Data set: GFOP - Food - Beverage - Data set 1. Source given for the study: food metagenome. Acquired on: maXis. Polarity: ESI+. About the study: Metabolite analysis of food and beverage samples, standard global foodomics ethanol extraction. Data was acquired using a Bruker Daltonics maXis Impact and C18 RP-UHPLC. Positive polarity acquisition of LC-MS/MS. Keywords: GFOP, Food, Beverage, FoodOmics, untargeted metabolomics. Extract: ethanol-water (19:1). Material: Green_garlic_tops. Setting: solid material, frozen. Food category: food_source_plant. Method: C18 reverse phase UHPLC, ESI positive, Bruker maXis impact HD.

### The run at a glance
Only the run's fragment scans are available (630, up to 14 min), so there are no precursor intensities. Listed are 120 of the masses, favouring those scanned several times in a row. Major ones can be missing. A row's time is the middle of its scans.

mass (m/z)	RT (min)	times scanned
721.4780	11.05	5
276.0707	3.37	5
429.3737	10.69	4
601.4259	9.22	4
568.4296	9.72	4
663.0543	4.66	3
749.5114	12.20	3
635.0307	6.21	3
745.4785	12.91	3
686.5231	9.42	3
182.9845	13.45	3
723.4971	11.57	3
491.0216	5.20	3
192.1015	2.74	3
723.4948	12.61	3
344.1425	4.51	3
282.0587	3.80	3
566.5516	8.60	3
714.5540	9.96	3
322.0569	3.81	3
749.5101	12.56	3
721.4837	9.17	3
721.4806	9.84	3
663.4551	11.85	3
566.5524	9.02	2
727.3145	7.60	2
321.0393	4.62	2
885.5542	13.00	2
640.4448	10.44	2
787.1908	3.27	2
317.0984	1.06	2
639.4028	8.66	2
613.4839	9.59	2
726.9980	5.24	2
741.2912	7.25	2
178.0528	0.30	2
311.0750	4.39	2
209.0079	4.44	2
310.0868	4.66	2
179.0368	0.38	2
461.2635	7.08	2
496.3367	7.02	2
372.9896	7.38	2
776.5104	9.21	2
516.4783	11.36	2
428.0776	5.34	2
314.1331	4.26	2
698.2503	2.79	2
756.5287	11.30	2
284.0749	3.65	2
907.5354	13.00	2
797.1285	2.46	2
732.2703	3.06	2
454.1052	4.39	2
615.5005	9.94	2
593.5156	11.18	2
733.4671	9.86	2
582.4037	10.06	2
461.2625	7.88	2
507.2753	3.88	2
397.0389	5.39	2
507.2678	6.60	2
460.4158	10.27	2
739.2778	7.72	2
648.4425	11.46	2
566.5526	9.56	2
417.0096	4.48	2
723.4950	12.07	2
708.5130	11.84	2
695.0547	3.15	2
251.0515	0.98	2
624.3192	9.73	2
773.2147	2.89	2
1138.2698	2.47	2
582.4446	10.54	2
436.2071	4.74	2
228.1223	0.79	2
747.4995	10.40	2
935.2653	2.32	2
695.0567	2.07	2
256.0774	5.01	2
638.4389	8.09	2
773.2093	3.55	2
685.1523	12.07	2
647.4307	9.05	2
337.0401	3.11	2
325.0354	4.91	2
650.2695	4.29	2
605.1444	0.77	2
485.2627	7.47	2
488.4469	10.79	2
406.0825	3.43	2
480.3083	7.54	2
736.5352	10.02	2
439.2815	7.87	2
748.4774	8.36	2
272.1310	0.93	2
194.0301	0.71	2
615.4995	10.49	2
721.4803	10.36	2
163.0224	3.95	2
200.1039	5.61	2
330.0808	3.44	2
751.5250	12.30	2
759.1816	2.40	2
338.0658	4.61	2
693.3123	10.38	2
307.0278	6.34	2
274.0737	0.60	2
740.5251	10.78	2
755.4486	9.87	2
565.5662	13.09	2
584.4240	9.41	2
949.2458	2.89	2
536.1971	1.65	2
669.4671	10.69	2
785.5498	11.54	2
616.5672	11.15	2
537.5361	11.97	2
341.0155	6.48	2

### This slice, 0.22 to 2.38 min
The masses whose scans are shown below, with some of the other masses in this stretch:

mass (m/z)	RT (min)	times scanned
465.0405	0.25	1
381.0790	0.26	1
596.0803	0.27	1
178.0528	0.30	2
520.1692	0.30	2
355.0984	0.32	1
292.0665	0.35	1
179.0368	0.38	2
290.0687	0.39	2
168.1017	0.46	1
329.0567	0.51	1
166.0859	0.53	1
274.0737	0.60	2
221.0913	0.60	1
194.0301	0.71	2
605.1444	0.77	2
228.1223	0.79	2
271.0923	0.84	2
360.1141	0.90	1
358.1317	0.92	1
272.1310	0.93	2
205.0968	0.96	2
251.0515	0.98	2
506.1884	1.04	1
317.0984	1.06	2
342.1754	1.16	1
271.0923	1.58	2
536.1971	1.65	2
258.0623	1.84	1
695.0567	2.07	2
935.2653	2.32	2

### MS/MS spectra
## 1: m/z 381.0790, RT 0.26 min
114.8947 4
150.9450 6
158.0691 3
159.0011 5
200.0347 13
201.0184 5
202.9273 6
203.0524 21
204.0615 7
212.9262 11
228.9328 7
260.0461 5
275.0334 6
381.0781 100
Ion formula probably C15H18NaO10+. This scan alone may not settle the call.

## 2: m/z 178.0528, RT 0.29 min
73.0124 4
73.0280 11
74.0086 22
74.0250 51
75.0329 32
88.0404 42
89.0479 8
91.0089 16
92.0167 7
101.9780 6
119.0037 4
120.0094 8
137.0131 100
[M+H]+ of C6H11NO3S. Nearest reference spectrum 2-amino-3-prop-2-enylsulfinylpropanoic acid, C=CCS(=O)CC(N)C(=O)O; the fit is partial, so an isomer is as likely.
Assigned peaks: 120.0094: C3H6NO2S+ (C3H6O lost); 92.0167: C2H6NOS+ (C4H6O2 lost); 88.0404: C3H6NO2+ (C3H6OS lost); 74.0250: C2H4NO2+; 73.0280: C3H5O2+

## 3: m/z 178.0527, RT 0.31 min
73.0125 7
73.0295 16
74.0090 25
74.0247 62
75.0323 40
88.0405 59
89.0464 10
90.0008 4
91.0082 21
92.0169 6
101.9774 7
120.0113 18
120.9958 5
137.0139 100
Formula C6H11NO3S, ion [M+H]+. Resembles 2-amino-3-prop-2-enylsulfinylpropanoic acid (C=CCS(=O)CC(N)C(=O)O) but not peak for peak; possibly an isomer. (Organic acids and derivatives / Carboxylic acids and derivatives).
Assigned peaks: 120.0113: C3H6NO2S+ (C3H6O lost); 92.0169: C2H6NOS+ (C4H6O2 lost); 90.0008: C2H4NOS+ (C4H8O2 lost); 88.0405: C3H6NO2+ (C3H6OS lost); 74.0247: C2H4NO2+; 73.0295: C3H5O2+

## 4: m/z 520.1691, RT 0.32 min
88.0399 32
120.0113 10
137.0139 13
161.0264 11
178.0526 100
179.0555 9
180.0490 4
By mass alone: 88.0399 C3H6NO2+. Tentative formulas, best first: C18H34NO14S+, score 0.09.

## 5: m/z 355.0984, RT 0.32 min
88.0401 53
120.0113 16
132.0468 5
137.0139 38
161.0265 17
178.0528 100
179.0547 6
Elutes with scan 2, and together they fit one molecule, C6H11NO3S, as [M+H]+ there and [2M+H]+ here. [2M+H]+ of C6H11NO3S; a weak lead is 2-amino-3-prop-2-enylsulfinylpropanoic acid, C=CC[S+]([O-])CC(N)C(=O)O or something close to it. Another ion of the same compound would help confirm this. (p = 0.56).
Assigned peaks: 178.0528: C6H12NO3S+; 161.0265: C6H9O3S+; 132.0468: C5H10NOS+; 120.0113: C3H6NO2S+; 88.0401: C3H6NO2+

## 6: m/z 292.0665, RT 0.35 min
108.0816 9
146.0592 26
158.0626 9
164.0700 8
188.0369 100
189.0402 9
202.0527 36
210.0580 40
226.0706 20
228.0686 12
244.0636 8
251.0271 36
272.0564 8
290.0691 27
By mass alone: 108.0816 C7H10N+. Tentative formulas, best first: C11H18NO4S2+, score 0.28.

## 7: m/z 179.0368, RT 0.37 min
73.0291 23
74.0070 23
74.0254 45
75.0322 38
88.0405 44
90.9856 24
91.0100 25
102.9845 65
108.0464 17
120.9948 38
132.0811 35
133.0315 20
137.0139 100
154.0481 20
Likely calcium adduct ion: CaC8H11O2+. (p = 0.52)

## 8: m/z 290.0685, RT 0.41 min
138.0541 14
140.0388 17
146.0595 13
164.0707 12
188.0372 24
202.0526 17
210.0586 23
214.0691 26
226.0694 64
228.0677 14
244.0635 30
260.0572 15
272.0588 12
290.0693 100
Ion formula probably C11H16NO6S+. (p = 0.51).
Assigned peaks: 290.0693: C11H16NO6S+ precursor; 272.0588: C11H14NO5S+ (H2O lost); 260.0572: C10H14NO5S+ (CH2O lost); 244.0635: C10H14NO4S+ (CH2O2 lost); 228.0677: C10H14NO3S+ (CH2O3 lost); 226.0694: C10H12NO5+ (CH4OS lost); 214.0691: C9H12NO5+ (C2H4OS lost); 210.0586: C10H12NO2S+ (CH4O4 lost); 202.0526: C8H12NO3S+ (C3H4O3 lost); 188.0372: C7H10NO3S+; 164.0707: C9H10NO2+; 146.0595: C9H8NO+; 140.0388: C3H10NO3S+; 138.0541: C7H8NO2+

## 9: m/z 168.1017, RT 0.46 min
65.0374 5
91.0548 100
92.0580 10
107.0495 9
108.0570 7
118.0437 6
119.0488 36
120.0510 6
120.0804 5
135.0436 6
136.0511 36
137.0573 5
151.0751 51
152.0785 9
Putatively 3-methoxytyramine (C9H13NO2, [M+H]+): COc1cc(CCN)ccc1O.
Assigned peaks: 151.0751: C9H11O2+ (NH3 lost); 119.0488: C8H7O+; 107.0495: C7H7O+ hydroxybenzyl; 91.0548: C7H7+ benzyl/tropylium; 65.0374: C5H5+

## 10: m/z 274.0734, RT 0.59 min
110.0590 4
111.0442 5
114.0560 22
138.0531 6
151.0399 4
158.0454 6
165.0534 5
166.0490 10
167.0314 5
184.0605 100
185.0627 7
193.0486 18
By mass alone: 114.0560 C5H8NO2+. Tentative formulas, best first: C11H16NO5S+, score 0.50.

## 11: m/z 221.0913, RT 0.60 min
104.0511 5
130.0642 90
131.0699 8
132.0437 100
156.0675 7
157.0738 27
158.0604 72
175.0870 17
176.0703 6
Tentatively Oxindolylalanine, NC(CC1C(=O)Nc2ccccc21)C(=O)O (C11H12N2O3, [M+H]+). (p = 0.55).
Assigned peaks: 176.0703: C10H10NO2+ (CH3NO lost); 175.0870: C10H11N2O+ (CH2O2 lost); 158.0604: C10H8NO+ (CH5NO2 lost); 157.0738: C10H9N2+ (CH2O2 + H2O lost); 132.0437: C8H6NO+ (C3H7NO2 lost); 130.0642: C9H8N+ (C2H5NO3 lost); 104.0511: C7H6N+
Structure candidates for C11H12N2O3 [M+H]+, most likely first: Oxindolylalanine, NC(CC1C(=O)Nc2ccccc21)C(=O)O, p=0.55; O=C(O)C1CC2c3ccccc3NOC2N1, p=0.06; O=C(O)C1CC2(O)c3ccccc3NC2N1, p=0.05; other, p=0.34

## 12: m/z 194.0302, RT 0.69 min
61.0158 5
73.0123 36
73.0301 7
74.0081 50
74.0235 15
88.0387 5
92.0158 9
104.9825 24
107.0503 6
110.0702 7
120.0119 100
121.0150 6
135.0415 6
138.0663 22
Tentatively s-allylmercaptocysteine, C=CCSSCC(N)C(=O)O (C6H11NO2S2, [M+H]+). (p = 0.53). Class: Carboxylic acids and derivatives.
Assigned peaks: 120.0119: C3H6NO2S+ (C3H6S lost); 104.9825: C3H5S2+ (C3H7NO2 lost); 92.0158: C2H6NOS+; 88.0387: C3H6NO2+; 74.0235: C2H4NO2+; 73.0123: C3H5S+
Structure candidates for C6H11NO2S2 [M+H]+, most likely first: s-allylmercaptocysteine, C=CCSSCC(N)C(=O)O, p=0.53; C=C(C)SSCC(N)C(=O)O (in silico), p=0.04; C=CCSSNC(C)C(=O)O (in silico), p=0.03; other, p=0.40

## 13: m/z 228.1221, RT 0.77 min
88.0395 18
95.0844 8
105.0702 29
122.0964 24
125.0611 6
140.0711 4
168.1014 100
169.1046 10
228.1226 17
Ion formula probably C11H18NO4+. (p = 0.68). Class: Carboxylic acids and derivatives.
Assigned peaks: 228.1226: C11H18NO4+ precursor; 168.1014: C9H14NO2+ (C2H4O2 lost); 140.0711: C7H10NO2+ (C4H8O2 lost); 125.0611: C7H9O2+; 122.0964: C8H12N+; 105.0702: C8H9+; 95.0844: C7H11+; 88.0395: C3H6NO2+

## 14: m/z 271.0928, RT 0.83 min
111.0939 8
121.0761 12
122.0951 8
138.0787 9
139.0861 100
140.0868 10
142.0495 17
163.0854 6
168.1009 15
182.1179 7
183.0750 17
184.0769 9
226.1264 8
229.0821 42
Losses from the precursor: C2H2O to 229.0821, C5H7NO3 to 142.0495. Tentative formulas, best first: C11H15N2O6+, score 0.32.

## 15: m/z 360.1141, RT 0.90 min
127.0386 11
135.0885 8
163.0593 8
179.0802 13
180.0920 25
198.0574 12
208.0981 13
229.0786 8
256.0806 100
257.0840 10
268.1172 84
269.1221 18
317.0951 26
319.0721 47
Tentative formulas, best first: C15H22NO7S+, score 0.09.

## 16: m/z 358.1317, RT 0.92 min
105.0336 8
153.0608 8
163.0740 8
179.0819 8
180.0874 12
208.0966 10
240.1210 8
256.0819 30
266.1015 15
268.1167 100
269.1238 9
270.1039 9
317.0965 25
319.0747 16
No annotation.

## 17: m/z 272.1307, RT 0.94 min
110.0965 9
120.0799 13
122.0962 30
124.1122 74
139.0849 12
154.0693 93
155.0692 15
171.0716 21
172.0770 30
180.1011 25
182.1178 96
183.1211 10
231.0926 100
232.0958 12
Tentative formulas, best first: C13H22NO3S+, score 0.69. The first would be C13H21NO3S as [M+H]+. If C13H22NO3S+: fragment formulas: 182.1178 C10H16NO2+, 180.1011 C10H14NO2+, 155.0692 C8H11O3+, 154.0693 C8H12NS+, 124.1122 C8H14N+, 122.0962 C8H12N+, 120.0799 C8H10N+, 110.0965 C7H12N+.

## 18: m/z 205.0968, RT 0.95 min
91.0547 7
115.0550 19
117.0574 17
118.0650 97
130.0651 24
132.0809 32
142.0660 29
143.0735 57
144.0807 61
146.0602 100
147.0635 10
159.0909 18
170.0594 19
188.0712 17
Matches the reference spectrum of Tryptophan. Formula C11H12N2O2, ion [M+H]+, structure NC(Cc1c[nH]c2ccccc12)C(=O)O.
Assigned peaks: 188.0712: C11H10NO2+ (NH3 lost); 170.0594: C11H8NO+ (H2O + NH3 lost); 159.0909: C10H11N2+ tryptophan immonium; 146.0602: C9H8NO+ (C2H5NO lost); 144.0807: C10H10N+ (CH3NO2 lost); 142.0660: C10H8N+ (CH5NO2 lost); 132.0809: C9H10N+ from *Cc1c[nH]c2ccccc12; 130.0651: C9H8N+ indolylmethyl (quinolinium); 118.0650: C8H8N+ from *c1c[nH]c2ccccc12; 115.0550: C9H7+ (C2H6N2O2 lost); 91.0547: C7H7+

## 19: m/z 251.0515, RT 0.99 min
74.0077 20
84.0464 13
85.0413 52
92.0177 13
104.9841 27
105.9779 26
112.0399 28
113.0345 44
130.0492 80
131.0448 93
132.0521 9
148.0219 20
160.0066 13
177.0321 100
Likely formula C8H14N2O3S2 ([M+H]+, ion C8H15N2O3S2+). (p = 0.85).
Assigned peaks: 177.0321: C5H9N2O3S+ (C3H6S lost); 160.0066: C5H6NO3S+ (C3H9NS lost); 148.0219: C8H6NS+; 131.0448: C4H7N2O3+; 130.0492: C5H8NO3+; 113.0345: C4H5N2O2+; 112.0399: C5H6NO2+; 105.9779: C2H4NS2+; 104.9841: C3H5S2+; 92.0177: C2H6NOS+; 85.0413: C3H5N2O+
Structure candidates for C8H14N2O3S2 [M+H]+, most likely first: C=CCSSCC(N)C(=O)NCC(=O)O (in silico), p=0.22; other, p=0.78

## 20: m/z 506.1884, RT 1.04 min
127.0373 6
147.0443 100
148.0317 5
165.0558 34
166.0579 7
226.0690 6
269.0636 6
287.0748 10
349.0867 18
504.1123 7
[M+NH4]+ of C21H28O13; a weak lead is O=C(C=Cc1ccc(O)cc1)OCC1OC(O)C(OC2OC(CO)C(O)C(O)C2O)C(O)C1O or something close to it. (p = 0.66). Class: Cinnamic acids and derivatives.
Assigned peaks: 287.0748: C12H15O8+; 269.0636: C12H13O7+; 226.0690: C10H12NO5+; 165.0558: C9H9O3+; 147.0443: C9H7O2+; 127.0373: C6H7O3+
Structure candidates for C21H28O13 [M+NH4]+, most likely first: O=C(C=Cc1ccc(O)cc1)OC1OC(COC2OC(CO)C(O)C(O)C2O)C(O)C(O)C1O (in silico), p=0.07; O=C(C=Cc1ccc(O)cc1)OCC1OC(O)C(OC2OC(CO)C(O)C(O)C2O)C(O)C1O, p=0.07; O=C(C=Cc1ccc(O)cc1)OC1C(CO)OC(O)C(O)C1OC1OC(CO)C(O)C(O)C1O, p=0.04; other, p=0.82

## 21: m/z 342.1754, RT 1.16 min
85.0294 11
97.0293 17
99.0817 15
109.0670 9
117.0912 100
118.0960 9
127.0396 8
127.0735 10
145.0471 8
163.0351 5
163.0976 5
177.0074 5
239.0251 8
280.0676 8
Likely formula C13H24O9 ([M+NH4]+, ion C13H28NO9+). (p = 0.94).
Assigned peaks: 163.0976: C7H15O4+; 127.0735: C7H11O2+; 127.0396: C6H7O3+; 117.0912: C6H13O2+; 99.0817: C6H11O+; 97.0293: C5H5O2+; 85.0294: C4H5O2+

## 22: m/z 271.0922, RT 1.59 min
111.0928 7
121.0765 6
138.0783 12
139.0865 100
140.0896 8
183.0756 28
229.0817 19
Ion formula probably C14H16NaO4+. Another ion of the same compound would help confirm this. Much of the strong signal is not assigned to this ion.

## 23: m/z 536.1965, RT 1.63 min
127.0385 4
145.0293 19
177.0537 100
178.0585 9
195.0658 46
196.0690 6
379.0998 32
[M+NH4]+ of C22H30O14; a weak lead is COc1cc(C=CC(=O)OC2OC(CO)C(O)C(OC3OC(CO)C(O)C(O)C3O)C2O)ccc1O or something close to it. (p = 0.52). Class: Cinnamic acids and derivatives.
Assigned peaks: 195.0658: C10H11O4+; 177.0537: C10H9O3+; 145.0293: C9H5O2+; 127.0385: C6H7O3+

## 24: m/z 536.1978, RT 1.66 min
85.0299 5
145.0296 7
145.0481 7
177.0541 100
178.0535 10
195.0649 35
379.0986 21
Composition C22H34NO14+; not identified further. (p = 0.97).
Assigned peaks: 195.0649: C10H11O4+; 177.0541: C10H9O3+; 145.0481: C6H9O4+; 145.0296: C9H5O2+; 85.0299: C4H5O2+

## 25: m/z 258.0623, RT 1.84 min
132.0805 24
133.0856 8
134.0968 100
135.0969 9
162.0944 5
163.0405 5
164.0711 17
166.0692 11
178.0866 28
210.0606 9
Tentative formulas, best first: C10H12NO7+, score 0.20.

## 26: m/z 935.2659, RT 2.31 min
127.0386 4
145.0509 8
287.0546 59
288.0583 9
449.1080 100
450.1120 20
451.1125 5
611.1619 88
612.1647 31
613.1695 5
Likely formula C39H50O26 ([M+H]+, ion C39H51O26+). (p = 0.95).
Assigned peaks: 287.0546: C15H11O6+; 145.0509: C6H9O4+; 127.0386: C6H7O3+
Structure candidates for C39H50O26 [M+H]+, most likely first: O=c1c(OC2OC(COC3OC(CO)C(O)C(O)C3O)C(O)C(O)C2O)c(-c2ccc(OC3OC(CO)C(O)C(O)C3O)cc2)oc2cc(OC3OC(CO)C(O)C(O)C3O)cc(O)c12, p=0.10; O=c1c(OC2OC(CO)C(O)C(O)C2OC2OC(CO)C(O)C(O)C2O)c(-c2ccc(O)cc2)oc2cc(OC3OC(CO)C(O)C(O)C3OC3OC(CO)C(O)C(O)C3O)cc(O)c12, p=0.06; other, p=0.84

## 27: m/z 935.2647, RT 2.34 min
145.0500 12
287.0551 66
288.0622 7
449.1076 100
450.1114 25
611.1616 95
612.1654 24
Likely formula C39H50O26 ([M+H]+, ion C39H51O26+). (p = 0.95). Class: Flavonoids.
Assigned peaks: 611.1616: C27H31O16+; 287.0551: C15H11O6+; 145.0500: C6H9O4+
Structure candidates for C39H50O26 [M+H]+, most likely first: O=c1c(OC2OC(COC3OC(CO)C(O)C(O)C3O)C(O)C(O)C2O)c(-c2ccc(OC3OC(CO)C(O)C(O)C3O)cc2)oc2cc(OC3OC(CO)C(O)C(O)C3O)cc(O)c12, p=0.10; O=c1c(OC2OC(CO)C(O)C(O)C2OC2OC(CO)C(O)C(O)C2O)c(-c2ccc(O)cc2)oc2cc(OC3OC(CO)C(O)C(O)C3OC3OC(CO)C(O)C(O)C3O)cc(O)c12, p=0.06; other, p=0.84

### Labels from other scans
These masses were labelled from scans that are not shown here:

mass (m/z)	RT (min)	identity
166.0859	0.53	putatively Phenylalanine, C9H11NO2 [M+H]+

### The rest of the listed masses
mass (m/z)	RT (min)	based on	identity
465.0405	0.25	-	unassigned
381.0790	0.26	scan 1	tentatively C15H18NaO10+
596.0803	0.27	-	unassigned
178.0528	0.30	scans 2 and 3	tentatively 2-amino-3-prop-2-enylsulfinylpropanoic acid or an isomer, C6H11NO3S [M+H]+
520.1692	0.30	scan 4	unassigned
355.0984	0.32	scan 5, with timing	probably [2M+H]+ of the molecule that gives 178.0528 (tentatively 2-amino-3-prop-2-enylsulfinylpropanoic acid or an isomer)
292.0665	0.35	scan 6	unassigned
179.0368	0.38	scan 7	probably a calcium adduct ion
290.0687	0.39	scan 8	tentatively C11H16NO6S+
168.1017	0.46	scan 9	putatively 3-methoxytyramine, C9H13NO2 [M+H]+
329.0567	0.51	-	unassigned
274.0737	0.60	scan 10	unassigned
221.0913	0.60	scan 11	tentatively Oxindolylalanine, C11H12N2O3 [M+H]+
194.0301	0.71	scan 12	tentatively s-allylmercaptocysteine, C6H11NO2S2 [M+H]+
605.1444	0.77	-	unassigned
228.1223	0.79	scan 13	tentatively C11H18NO4+
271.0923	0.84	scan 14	unassigned
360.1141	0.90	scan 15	unassigned
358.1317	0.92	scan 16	unassigned
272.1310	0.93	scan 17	unassigned
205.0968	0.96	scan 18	putatively Tryptophan, C11H12N2O2 [M+H]+
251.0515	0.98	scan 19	probably C8H14N2O3S2 [M+H]+
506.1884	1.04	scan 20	tentatively O=C(C=Cc1ccc(O)cc1)OCC1OC(O)C(OC2OC(CO)C(O)C(O)C2O)C(O)C1O or an isomer, C21H28O13 [M+NH4]+
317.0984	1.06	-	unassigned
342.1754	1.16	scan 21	probably C13H24O9 [M+NH4]+
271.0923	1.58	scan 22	tentatively C14H16NaO4+ (the spectrum may be mixed)
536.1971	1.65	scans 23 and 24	tentatively COc1cc(C=CC(=O)OC2OC(CO)C(O)C(OC3OC(CO)C(O)C(O)C3O)C2O)ccc1O or an isomer, C22H30O14 [M+NH4]+
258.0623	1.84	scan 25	unassigned
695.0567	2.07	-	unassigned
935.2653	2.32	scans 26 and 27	probably C39H50O26 [M+H]+

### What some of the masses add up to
- At 0.30 min, 2 masses probably come from one molecule, tentatively 2-amino-3-prop-2-enylsulfinylpropanoic acid or an isomer (C6H11NO3S): 178.0528 [M+H]+ and 355.0984 [2M+H]+.